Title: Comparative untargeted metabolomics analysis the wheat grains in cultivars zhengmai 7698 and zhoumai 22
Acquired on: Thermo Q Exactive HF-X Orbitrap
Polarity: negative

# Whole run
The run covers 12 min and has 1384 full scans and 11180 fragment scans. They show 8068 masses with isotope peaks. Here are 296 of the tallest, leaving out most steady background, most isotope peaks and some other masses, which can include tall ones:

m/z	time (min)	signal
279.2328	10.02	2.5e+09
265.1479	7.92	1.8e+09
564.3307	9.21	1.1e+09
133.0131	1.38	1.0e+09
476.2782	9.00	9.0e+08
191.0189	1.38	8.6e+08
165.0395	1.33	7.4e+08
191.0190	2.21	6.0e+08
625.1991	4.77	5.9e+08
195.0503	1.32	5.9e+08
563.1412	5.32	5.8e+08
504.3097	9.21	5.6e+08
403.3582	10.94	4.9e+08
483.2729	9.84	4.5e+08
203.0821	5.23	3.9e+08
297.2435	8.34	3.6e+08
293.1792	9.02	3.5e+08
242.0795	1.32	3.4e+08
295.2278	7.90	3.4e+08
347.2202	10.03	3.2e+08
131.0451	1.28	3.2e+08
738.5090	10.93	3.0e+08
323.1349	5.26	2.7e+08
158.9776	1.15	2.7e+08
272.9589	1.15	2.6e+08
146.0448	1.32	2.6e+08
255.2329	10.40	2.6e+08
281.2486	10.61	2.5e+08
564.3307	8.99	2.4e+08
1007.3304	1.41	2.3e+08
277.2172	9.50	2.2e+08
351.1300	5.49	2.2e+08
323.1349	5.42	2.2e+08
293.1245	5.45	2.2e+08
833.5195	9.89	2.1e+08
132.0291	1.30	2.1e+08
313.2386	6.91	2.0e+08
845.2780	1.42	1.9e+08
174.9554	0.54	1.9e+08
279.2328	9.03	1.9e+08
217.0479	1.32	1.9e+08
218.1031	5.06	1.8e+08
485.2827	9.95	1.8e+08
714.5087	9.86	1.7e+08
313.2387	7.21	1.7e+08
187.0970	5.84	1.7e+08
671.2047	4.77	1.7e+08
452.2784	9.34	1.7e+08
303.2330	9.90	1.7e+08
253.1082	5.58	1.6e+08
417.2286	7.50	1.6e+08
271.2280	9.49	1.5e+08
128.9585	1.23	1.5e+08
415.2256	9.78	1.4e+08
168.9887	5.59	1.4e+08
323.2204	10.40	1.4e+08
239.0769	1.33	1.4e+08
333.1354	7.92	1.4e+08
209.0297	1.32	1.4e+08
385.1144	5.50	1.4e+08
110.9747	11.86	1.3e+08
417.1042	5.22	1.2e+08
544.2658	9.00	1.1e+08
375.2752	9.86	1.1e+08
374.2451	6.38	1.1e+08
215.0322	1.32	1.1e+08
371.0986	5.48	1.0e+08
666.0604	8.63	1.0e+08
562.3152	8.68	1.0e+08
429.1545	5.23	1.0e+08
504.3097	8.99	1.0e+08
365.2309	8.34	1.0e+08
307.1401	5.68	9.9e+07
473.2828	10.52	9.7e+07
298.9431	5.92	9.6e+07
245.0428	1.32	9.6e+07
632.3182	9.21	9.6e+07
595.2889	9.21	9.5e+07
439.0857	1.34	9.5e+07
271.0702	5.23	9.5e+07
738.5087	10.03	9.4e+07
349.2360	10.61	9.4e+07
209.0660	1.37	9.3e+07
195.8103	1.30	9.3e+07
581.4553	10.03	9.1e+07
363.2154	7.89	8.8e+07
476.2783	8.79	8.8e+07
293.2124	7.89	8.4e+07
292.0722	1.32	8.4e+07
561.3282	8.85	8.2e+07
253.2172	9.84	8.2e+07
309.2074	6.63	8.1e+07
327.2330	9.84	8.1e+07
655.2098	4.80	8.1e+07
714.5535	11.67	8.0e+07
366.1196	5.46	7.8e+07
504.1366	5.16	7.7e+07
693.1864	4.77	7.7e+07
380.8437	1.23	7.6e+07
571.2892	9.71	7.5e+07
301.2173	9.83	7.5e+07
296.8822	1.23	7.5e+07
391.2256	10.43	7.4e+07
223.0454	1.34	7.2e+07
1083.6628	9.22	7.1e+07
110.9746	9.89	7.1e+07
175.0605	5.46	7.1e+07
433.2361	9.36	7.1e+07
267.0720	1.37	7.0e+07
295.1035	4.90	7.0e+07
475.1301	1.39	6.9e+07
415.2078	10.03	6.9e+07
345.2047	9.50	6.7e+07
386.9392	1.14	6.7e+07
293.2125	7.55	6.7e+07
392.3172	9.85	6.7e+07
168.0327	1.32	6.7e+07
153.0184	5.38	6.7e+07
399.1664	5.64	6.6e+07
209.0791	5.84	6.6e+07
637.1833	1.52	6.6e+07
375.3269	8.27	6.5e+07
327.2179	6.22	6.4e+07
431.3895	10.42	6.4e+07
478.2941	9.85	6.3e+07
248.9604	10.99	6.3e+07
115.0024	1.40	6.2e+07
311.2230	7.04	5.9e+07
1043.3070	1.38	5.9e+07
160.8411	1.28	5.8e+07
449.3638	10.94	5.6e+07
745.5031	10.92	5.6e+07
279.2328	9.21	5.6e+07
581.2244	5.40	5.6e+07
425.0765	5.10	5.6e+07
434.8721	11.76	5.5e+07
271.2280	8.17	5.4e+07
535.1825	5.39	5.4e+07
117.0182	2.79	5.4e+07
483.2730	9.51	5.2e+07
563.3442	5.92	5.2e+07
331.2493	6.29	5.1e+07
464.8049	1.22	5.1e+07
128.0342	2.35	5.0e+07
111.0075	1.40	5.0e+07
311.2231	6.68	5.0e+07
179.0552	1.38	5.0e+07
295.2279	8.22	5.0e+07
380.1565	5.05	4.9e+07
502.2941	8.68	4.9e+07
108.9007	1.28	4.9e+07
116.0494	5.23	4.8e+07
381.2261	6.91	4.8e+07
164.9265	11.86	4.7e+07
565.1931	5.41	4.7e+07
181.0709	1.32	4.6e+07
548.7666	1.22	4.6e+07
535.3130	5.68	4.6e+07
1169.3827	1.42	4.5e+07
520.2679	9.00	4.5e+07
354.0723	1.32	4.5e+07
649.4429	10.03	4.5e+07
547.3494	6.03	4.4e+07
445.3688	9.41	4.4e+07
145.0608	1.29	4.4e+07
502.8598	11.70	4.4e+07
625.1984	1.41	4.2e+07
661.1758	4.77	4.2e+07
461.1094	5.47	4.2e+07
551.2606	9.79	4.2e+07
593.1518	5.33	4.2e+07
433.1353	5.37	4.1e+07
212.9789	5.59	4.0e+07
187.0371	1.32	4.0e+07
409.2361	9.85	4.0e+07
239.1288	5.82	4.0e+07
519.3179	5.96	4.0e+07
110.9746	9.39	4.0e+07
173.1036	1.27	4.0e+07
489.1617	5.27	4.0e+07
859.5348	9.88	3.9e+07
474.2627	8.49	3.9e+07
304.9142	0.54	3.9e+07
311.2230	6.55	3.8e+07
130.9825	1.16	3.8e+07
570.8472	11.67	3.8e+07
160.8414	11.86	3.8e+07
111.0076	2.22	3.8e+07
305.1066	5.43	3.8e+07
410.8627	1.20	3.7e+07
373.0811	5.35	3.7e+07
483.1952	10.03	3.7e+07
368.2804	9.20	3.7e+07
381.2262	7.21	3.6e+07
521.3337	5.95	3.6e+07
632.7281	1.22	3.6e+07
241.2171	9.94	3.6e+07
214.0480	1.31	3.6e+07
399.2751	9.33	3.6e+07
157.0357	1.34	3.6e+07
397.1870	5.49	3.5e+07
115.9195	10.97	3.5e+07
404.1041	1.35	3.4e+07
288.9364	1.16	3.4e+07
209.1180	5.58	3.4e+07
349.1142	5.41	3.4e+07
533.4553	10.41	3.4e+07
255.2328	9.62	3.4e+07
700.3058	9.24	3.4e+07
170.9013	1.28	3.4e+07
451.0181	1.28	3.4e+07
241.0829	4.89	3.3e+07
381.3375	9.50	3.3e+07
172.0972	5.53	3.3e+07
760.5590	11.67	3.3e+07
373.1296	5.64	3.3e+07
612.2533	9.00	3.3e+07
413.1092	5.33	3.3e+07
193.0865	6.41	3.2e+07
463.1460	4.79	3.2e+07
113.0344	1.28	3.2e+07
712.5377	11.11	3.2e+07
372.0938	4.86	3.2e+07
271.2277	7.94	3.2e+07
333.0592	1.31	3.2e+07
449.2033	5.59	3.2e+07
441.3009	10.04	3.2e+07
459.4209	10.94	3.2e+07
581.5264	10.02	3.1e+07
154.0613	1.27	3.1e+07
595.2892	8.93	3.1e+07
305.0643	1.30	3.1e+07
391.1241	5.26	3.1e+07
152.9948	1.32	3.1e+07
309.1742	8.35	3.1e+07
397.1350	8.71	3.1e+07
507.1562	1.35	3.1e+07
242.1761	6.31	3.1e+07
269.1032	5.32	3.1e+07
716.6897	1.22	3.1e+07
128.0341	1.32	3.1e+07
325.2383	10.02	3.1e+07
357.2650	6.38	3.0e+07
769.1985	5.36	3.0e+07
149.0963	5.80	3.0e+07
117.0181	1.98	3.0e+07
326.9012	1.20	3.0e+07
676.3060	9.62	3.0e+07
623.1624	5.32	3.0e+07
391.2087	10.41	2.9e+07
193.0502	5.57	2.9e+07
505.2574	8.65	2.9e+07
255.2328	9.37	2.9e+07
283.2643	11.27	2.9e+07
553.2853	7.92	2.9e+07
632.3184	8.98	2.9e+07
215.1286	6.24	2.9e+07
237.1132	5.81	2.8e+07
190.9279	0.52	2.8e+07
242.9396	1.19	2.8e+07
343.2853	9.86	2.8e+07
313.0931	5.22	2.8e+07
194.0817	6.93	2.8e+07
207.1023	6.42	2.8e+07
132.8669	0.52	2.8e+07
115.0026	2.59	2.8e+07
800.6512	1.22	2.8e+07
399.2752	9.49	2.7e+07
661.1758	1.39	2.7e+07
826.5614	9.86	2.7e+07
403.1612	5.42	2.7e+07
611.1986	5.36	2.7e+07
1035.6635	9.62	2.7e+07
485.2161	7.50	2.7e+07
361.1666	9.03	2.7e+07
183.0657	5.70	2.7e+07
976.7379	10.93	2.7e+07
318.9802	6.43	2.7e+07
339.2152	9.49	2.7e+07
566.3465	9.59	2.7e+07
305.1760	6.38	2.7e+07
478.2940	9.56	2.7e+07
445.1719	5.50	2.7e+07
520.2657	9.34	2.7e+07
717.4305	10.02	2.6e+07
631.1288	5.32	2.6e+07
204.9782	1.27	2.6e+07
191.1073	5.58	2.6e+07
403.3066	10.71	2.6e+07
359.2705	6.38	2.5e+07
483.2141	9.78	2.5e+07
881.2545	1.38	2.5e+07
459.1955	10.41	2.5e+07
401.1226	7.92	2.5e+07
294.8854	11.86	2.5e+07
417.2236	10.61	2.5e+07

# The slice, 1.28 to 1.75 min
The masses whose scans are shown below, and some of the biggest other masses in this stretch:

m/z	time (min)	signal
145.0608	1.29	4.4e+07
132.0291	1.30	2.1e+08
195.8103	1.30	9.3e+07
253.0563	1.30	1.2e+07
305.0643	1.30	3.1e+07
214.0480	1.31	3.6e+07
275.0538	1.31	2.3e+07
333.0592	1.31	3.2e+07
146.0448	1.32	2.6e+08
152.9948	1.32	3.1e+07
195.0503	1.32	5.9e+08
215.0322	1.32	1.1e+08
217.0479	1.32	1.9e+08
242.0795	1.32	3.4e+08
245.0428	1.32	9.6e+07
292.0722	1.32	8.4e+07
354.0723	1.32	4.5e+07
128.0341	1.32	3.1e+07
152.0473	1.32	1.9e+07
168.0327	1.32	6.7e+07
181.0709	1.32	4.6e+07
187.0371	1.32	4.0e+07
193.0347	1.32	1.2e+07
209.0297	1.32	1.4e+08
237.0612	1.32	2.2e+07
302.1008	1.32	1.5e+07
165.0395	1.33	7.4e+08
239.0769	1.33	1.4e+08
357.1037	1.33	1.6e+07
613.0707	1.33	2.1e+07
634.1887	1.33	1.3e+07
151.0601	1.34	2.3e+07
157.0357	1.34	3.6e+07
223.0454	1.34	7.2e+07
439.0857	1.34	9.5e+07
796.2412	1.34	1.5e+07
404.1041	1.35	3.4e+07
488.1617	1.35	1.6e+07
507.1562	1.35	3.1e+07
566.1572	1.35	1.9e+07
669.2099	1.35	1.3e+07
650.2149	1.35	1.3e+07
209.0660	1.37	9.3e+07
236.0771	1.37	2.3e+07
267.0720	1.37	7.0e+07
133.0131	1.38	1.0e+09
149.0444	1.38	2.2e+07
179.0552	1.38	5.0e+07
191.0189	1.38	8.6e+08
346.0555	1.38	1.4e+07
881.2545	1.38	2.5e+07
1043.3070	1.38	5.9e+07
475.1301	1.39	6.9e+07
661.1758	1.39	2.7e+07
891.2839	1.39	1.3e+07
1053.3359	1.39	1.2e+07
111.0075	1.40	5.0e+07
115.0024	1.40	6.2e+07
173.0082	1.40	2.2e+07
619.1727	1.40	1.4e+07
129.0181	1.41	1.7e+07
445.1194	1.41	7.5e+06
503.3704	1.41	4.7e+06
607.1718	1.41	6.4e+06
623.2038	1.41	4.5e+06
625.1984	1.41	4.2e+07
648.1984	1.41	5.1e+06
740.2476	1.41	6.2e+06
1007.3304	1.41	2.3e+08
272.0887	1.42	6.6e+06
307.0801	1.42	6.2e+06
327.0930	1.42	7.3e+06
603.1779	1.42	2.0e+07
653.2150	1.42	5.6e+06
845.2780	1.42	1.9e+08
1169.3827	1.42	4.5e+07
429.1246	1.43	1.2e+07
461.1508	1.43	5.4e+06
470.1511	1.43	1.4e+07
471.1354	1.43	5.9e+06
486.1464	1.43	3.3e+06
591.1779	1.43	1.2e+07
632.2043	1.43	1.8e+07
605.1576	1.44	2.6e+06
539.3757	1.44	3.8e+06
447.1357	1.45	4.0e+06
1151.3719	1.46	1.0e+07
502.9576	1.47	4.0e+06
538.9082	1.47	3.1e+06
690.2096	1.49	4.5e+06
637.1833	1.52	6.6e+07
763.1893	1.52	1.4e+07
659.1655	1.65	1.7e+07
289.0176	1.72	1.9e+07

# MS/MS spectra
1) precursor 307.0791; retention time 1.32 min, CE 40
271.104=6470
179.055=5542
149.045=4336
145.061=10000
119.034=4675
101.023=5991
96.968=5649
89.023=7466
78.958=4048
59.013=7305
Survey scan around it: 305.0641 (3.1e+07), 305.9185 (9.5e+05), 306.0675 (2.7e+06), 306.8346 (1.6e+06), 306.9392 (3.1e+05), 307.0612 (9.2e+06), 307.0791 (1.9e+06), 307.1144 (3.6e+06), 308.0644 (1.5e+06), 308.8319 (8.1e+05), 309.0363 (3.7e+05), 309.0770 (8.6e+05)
Formula: undetermined. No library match. The spectrum may be mixed.

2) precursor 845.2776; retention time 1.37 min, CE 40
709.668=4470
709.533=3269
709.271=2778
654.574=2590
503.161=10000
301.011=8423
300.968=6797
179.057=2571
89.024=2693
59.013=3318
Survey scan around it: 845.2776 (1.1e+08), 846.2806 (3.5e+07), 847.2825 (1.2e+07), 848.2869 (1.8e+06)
Formula: undetermined. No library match.

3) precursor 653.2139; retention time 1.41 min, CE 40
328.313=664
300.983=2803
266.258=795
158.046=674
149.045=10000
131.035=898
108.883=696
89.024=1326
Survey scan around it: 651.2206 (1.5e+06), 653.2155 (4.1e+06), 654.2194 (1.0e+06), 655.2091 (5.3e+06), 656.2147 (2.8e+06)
Ion formula probably C23H41O21-. Another ion of the same compound would help confirm this.
Peak assignments: 89.024: C3H5O3-; 131.035: C5H7O4-; 149.045: C5H9O5-

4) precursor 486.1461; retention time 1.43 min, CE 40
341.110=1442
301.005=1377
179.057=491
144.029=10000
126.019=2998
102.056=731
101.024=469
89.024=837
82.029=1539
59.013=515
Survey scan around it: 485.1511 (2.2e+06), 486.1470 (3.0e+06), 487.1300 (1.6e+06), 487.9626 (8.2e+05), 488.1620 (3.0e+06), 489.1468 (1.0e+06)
Likely formula C17H29NO15 ([M-H]-, ion C17H28NO15-).
Peak assignments: 59.013: C2H3O2-; 82.029: C4H4NO-; 89.024: C3H5O3-; 101.024: C4H5O3-; 102.056: C4H8NO2-; 126.019: C5H4NO3-; 144.029: C5H6NO4-; 341.110: C15H19NO8-•

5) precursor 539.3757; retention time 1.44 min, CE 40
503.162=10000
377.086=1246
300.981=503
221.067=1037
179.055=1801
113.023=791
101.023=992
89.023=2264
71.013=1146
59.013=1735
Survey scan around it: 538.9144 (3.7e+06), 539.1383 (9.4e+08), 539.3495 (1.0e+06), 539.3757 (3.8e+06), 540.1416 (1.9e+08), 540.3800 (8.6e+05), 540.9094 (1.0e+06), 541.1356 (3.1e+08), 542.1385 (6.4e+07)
Formula: undetermined. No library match. The spectrum may be mixed.

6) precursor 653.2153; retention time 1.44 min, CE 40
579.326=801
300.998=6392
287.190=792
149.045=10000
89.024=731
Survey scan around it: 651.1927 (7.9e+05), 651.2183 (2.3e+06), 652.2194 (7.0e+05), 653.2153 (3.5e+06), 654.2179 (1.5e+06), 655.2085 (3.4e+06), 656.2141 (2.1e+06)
Ion formula probably C23H41O21-. Another ion of the same compound would help confirm this.
Peak assignments: 89.024: C3H5O3-; 149.045: C5H9O5-

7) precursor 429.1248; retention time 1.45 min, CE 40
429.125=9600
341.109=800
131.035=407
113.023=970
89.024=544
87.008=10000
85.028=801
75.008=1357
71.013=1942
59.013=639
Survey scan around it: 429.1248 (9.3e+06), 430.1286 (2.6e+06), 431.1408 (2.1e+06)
Formula: undetermined. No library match.

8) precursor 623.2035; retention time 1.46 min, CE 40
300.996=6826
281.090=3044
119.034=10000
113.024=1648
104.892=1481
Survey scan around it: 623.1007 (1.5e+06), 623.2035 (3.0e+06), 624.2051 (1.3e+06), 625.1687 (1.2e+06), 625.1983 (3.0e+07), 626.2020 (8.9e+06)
Formula candidates: C35H31N2O9-, score 0.19. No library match.

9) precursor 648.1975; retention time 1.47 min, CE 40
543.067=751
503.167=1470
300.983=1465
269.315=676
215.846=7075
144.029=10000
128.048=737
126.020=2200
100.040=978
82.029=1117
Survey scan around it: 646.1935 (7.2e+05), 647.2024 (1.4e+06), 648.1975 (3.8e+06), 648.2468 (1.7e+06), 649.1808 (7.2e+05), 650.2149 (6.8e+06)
Formula: undetermined. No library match.

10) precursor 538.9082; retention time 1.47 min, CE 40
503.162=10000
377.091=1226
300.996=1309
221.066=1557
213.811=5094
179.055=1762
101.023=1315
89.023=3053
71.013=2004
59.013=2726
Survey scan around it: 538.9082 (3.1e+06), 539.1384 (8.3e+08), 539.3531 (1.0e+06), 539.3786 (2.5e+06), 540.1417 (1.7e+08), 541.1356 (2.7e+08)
Formula: undetermined. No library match. The spectrum may be mixed.

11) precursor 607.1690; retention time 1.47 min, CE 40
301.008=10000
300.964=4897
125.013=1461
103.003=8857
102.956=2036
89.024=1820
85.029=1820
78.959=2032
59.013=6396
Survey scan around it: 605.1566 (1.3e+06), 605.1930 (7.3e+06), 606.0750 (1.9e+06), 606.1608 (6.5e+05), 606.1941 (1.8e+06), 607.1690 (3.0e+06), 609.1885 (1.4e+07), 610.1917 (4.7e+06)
Formula: undetermined. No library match.

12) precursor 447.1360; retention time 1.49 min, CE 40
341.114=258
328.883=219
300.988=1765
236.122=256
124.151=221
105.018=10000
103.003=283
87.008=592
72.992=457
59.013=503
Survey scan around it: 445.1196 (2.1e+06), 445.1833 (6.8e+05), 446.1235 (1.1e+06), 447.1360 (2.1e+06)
Ion formula probably C15H27O15-. Another ion of the same compound would help confirm this.
Peak assignments: 59.013: C2H3O2-; 72.992: C2HO3-; 87.008: C3H3O3-; 105.018: C3H5O4-

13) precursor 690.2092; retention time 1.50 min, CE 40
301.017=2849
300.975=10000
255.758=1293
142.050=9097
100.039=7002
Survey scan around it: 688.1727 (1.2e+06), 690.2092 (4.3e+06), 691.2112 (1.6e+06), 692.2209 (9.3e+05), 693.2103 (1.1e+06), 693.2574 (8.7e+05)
Formula: undetermined. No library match.

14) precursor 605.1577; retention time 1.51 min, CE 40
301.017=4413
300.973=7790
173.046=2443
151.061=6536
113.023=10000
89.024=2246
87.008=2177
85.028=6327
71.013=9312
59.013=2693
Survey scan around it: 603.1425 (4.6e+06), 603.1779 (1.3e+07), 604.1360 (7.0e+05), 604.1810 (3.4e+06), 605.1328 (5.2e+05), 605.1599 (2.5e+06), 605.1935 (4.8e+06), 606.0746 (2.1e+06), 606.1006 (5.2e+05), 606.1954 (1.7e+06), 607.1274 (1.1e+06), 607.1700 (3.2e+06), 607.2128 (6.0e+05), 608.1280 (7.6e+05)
Formula: undetermined. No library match. The spectrum may be mixed.

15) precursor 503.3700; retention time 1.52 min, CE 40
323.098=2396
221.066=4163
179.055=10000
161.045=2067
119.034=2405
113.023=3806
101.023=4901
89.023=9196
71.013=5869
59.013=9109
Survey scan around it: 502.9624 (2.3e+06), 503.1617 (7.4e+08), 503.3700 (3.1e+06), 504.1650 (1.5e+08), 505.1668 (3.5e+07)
Formula: undetermined. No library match. The spectrum may be mixed.

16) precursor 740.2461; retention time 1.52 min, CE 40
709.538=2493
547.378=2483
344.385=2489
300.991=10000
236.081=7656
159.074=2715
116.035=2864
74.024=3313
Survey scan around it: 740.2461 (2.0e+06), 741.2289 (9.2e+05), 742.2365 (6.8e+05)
Formula: undetermined. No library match.

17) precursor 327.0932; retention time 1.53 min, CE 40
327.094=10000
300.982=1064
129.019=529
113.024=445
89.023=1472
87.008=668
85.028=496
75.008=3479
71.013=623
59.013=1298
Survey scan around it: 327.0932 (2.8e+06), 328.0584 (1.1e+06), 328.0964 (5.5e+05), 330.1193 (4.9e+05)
Formula: undetermined. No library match.

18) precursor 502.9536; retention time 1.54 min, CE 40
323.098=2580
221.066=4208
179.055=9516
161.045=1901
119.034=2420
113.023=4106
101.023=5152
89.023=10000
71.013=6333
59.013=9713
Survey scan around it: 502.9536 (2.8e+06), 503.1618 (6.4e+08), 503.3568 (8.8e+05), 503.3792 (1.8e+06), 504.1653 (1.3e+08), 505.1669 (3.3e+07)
Formula: undetermined. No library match. The spectrum may be mixed.

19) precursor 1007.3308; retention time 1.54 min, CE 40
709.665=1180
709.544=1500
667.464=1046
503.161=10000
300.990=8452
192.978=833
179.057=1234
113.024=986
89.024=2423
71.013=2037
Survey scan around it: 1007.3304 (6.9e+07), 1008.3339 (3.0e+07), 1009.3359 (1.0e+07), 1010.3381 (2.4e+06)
The ion at 503.161 would be the monomer if this is a proton-bound dimer. Formula: undetermined. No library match.

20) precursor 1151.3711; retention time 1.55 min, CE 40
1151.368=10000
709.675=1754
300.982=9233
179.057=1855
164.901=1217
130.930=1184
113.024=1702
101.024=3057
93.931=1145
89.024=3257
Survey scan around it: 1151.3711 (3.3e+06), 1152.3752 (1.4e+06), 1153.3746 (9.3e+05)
Formula: undetermined. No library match.

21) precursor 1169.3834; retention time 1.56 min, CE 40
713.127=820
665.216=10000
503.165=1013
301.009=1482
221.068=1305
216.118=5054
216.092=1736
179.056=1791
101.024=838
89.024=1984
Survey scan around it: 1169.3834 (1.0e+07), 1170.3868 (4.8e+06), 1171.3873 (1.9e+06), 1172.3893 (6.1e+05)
Formula: undetermined. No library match.

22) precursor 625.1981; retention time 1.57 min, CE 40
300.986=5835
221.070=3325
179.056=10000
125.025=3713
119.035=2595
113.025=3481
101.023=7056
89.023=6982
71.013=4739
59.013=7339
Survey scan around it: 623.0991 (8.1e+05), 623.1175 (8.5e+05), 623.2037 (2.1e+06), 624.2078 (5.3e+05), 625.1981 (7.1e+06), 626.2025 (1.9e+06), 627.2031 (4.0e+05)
[M-H]- of C25H38O18; a weak lead is COc1ccc(OC2OC(COC3OC(COC4OC(CO)C(O)C(O)C4O)C(O)C(O)C3O)C(O)C(O)C2O)cc1O or something close to it.
Peak assignments: 59.013: C2H3O2-; 71.013: C3H3O2-; 89.023: C3H5O3-; 101.023: C4H5O3-; 119.035: C4H7O4-; 179.056: C6H11O6-

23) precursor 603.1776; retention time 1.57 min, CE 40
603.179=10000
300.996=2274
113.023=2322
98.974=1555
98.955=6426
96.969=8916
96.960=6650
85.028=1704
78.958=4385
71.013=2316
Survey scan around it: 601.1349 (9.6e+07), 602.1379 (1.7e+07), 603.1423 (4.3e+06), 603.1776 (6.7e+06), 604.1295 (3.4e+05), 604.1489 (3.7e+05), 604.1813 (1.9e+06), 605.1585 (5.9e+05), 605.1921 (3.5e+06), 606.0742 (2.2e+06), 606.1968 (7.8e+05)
Formula: undetermined. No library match.

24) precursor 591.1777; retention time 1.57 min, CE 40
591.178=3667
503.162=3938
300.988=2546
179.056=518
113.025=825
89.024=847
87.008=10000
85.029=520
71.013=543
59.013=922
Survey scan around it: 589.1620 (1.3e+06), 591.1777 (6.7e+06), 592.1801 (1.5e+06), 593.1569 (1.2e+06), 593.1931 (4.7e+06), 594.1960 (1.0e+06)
Ion formula probably C21H35O19-.
Peak assignments: 59.013: C2H3O2-; 71.013: C3H3O2-; 85.029: C4H5O2-; 87.008: C3H3O3-; 89.024: C3H5O3-; 591.178: precursor

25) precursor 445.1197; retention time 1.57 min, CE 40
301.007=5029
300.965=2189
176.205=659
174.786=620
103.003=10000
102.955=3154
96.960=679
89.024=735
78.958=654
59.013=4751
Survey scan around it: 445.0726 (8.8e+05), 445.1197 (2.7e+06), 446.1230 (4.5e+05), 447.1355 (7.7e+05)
Ion formula probably C15H25O15-. A better scan would help confirm this.
Peak assignments: 59.013: C2H3O2-; 89.024: C3H5O3-; 103.003: C3H3O4-

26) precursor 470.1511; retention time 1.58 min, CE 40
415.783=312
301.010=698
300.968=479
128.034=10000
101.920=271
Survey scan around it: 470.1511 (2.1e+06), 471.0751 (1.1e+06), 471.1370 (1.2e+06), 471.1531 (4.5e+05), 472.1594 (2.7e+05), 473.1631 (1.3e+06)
Ion formula probably C17H28NO14-. A better scan would help confirm this.
Peak assignments: 128.034: C5H6NO3-
Ranked candidates for C17H29NO14 [M-H]-: NC(CCC(=O)OCC1OC(OC2C(CO)OC(O)C(O)C2O)C(O)C(O)C1O)C(=O)O 11%; NC(CCC(=O)OCC1OC(OC2(CO)OC(CO)C(O)C2O)C(O)C(O)C1O)C(=O)O 7%; NC(CCC(=O)OC1C(OC2C(CO)OC(O)C(O)C2O)OC(CO)C(O)C1O)C(=O)O 3%; NC(CCC(=O)OCC1(OC2OC(CO)C(O)C(O)C2O)OC(CO)C(O)C1O)C(=O)O 3%; other 76%

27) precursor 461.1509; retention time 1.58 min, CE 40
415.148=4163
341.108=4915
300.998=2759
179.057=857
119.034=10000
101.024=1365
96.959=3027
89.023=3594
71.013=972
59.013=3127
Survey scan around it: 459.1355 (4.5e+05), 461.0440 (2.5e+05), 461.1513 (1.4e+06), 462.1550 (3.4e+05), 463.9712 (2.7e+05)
Ion formula probably C16H29O15-.
Peak assignments: 59.013: C2H3O2-; 71.013: C3H3O2-; 89.023: C3H5O3-; 101.024: C4H5O3-; 119.034: C4H7O4-

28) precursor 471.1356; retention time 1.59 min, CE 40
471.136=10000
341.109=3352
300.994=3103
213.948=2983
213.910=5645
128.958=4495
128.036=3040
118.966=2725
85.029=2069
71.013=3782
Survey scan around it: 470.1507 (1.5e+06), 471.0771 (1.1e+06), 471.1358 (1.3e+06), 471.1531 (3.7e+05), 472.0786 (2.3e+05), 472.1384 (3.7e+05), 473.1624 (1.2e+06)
Formula: undetermined. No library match. The spectrum may be mixed.

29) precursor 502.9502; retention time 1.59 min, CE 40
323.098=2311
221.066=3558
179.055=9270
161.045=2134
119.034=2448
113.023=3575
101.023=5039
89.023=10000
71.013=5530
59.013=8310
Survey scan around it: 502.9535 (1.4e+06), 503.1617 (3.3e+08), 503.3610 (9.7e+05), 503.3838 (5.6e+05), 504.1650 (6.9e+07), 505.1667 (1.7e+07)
Formula: undetermined. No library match. The spectrum may be mixed.

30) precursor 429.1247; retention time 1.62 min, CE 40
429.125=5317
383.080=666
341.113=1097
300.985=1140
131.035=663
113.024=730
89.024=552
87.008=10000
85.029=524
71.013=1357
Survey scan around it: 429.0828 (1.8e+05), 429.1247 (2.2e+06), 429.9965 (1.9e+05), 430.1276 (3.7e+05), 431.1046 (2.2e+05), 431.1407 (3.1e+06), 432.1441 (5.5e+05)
Formula: undetermined. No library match.

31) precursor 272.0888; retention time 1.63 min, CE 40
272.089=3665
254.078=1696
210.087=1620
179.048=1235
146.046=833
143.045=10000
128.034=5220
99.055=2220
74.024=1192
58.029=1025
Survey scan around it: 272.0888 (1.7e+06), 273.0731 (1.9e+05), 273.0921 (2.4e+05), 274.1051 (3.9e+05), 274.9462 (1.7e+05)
The ion is C10H14N3O6-.
Peak assignments: 58.029: C2H4NO-; 74.024: C2H4NO2-; 99.055: C4H7N2O-; 128.034: C5H6NO3-; 143.045: C5H7N2O3-; 210.087: C9H12N3O3-; 272.089: precursor

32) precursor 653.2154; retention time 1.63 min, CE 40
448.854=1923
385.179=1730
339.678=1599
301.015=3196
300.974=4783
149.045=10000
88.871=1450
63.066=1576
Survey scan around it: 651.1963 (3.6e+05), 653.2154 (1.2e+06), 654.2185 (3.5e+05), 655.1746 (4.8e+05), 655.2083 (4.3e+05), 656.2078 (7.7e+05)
Ion formula probably C23H41O21-. Another ion of the same compound would help confirm this.

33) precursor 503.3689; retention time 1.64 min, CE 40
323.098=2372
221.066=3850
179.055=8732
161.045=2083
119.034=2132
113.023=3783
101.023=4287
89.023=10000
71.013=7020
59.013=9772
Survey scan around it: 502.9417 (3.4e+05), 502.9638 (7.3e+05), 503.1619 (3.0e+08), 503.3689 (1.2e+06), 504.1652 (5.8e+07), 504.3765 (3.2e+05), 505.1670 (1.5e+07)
Formula: undetermined. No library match. The spectrum may be mixed.

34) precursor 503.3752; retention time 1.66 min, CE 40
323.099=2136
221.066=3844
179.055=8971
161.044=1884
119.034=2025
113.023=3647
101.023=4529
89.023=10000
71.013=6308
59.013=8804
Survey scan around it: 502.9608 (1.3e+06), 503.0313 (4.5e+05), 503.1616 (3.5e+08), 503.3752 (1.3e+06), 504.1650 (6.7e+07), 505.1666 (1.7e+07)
Formula: undetermined. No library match. The spectrum may be mixed.

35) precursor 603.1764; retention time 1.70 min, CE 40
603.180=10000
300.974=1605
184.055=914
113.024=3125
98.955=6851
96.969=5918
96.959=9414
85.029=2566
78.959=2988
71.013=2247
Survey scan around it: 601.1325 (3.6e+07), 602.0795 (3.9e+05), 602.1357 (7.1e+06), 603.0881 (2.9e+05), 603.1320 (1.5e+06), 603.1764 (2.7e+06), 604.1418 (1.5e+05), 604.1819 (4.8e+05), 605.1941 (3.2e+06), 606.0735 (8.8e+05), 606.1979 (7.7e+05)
Formula: undetermined. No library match.

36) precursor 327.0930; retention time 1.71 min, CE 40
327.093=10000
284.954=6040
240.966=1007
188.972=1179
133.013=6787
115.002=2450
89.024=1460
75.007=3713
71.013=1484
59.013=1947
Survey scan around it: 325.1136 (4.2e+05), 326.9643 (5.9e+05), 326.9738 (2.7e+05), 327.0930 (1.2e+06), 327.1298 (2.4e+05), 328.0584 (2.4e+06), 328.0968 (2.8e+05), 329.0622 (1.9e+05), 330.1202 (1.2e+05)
The ion is C11H19O11-.
Peak assignments: 59.013: C2H3O2-; 71.013: C3H3O2-; 75.007: C2H3O3-; 89.024: C3H5O3-; 115.002: C4H3O4-; 133.013: C4H5O5-; 327.093: precursor

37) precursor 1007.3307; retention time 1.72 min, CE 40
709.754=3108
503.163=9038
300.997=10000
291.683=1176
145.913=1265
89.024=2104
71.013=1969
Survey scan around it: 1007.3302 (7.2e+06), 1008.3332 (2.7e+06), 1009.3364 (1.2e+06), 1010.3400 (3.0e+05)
The ion at 503.163 would be the monomer if this is a proton-bound dimer. Formula: undetermined. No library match.

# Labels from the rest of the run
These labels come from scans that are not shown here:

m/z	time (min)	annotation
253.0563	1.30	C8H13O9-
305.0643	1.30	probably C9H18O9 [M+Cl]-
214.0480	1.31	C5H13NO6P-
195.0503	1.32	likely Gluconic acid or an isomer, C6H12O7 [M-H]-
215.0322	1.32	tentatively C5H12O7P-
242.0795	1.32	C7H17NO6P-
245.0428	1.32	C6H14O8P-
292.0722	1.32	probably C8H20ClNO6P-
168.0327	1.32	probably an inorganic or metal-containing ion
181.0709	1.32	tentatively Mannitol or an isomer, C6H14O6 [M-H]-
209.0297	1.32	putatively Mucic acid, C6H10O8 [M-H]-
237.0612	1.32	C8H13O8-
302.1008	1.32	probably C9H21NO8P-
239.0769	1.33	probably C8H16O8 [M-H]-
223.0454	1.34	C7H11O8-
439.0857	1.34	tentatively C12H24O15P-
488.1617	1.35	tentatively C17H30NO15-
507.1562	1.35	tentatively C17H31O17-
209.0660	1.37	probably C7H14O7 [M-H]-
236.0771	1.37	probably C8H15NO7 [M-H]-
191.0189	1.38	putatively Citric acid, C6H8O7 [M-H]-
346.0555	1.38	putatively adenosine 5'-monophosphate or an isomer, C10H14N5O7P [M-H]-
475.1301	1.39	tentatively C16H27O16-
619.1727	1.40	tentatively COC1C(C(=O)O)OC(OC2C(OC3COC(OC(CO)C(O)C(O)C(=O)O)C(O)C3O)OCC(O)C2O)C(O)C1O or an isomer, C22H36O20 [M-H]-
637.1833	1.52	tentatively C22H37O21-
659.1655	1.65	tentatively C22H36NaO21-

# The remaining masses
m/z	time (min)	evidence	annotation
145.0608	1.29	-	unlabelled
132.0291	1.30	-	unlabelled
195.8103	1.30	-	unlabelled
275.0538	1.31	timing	probably [M+Cl]- of the molecule that gives 239.0769 (C8H16O8)
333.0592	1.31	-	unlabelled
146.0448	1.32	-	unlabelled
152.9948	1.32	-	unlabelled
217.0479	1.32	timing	probably [M+Cl]- of the molecule that gives 181.0709 (tentatively Mannitol or an isomer)
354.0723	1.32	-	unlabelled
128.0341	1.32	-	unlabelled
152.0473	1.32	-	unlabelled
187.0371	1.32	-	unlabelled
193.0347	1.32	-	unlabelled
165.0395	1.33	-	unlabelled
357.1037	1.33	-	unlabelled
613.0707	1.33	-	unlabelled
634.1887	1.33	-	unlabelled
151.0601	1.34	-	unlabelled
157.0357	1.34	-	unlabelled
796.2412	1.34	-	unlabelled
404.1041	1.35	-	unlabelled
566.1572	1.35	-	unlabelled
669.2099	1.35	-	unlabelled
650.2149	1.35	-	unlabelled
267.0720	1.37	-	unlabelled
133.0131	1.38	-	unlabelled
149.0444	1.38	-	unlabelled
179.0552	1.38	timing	probably an in-source fragment of the molecule that gives 625.1984 (C25H38O18)
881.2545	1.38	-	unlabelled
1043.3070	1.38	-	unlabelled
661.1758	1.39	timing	probably [M+Cl]- of the molecule that gives 625.1984 (C25H38O18)
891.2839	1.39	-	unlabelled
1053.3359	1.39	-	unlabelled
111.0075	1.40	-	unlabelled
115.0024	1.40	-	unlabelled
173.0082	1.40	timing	probably [M-H-H2O]- of the molecule that gives 191.0189 (putatively Citric acid)
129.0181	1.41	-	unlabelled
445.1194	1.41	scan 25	tentatively C15H25O15-
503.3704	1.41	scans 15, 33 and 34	unlabelled
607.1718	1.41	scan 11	unlabelled
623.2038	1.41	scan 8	unlabelled
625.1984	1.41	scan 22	tentatively COc1ccc(OC2OC(COC3OC(COC4OC(CO)C(O)C(O)C4O)C(O)C(O)C3O)C(O)C(O)C2O)cc1O or an isomer, C25H38O18 [M-H]-
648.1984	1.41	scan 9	unlabelled
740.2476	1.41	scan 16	unlabelled
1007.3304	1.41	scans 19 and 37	unlabelled
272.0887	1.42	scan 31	C10H14N3O6-
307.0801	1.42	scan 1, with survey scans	probably an isotope peak of 306.0763
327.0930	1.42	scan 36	C11H19O11-
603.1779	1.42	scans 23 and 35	unlabelled
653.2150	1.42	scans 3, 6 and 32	tentatively C23H41O21-
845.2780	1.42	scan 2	unlabelled
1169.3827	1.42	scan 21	unlabelled
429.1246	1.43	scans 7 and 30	unlabelled
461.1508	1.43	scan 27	tentatively C16H29O15-
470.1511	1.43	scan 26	tentatively C17H28NO14-
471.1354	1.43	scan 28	unlabelled
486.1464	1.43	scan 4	probably C17H29NO15 [M-H]-
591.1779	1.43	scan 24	tentatively C21H35O19-
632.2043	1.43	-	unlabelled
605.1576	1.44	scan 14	unlabelled
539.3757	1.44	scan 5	unlabelled
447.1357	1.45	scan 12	tentatively C15H27O15-
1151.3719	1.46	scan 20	unlabelled
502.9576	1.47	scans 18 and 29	unlabelled
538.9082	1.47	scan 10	unlabelled
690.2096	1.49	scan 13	unlabelled
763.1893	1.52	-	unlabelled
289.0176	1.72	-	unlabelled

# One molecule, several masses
- At 1.32 min, 2 masses probably come from one molecule, tentatively Mannitol or an isomer (C6H14O6): 181.0709 [M-H]- and 217.0479 [M+Cl]-.
- At 1.33 min, 2 masses probably come from one molecule, C8H16O8: 239.0769 [M-H]- and 275.0538 [M+Cl]-.
- At 1.38 min, 2 masses probably come from one molecule, putatively Citric acid (C6H8O7): 191.0189 [M-H]- and 173.0082 [M-H-H2O]-.
- At 1.41 min, 3 masses probably come from one molecule, tentatively COc1ccc(OC2OC(COC3OC(COC4OC(CO)C(O)C(O)C4O)C(O)C(O)C3O)C(O)C(O)C2O)cc1O or an isomer (C25H38O18): 625.1984 [M-H]-, 661.1758 [M+Cl]- and 179.0552 fragment.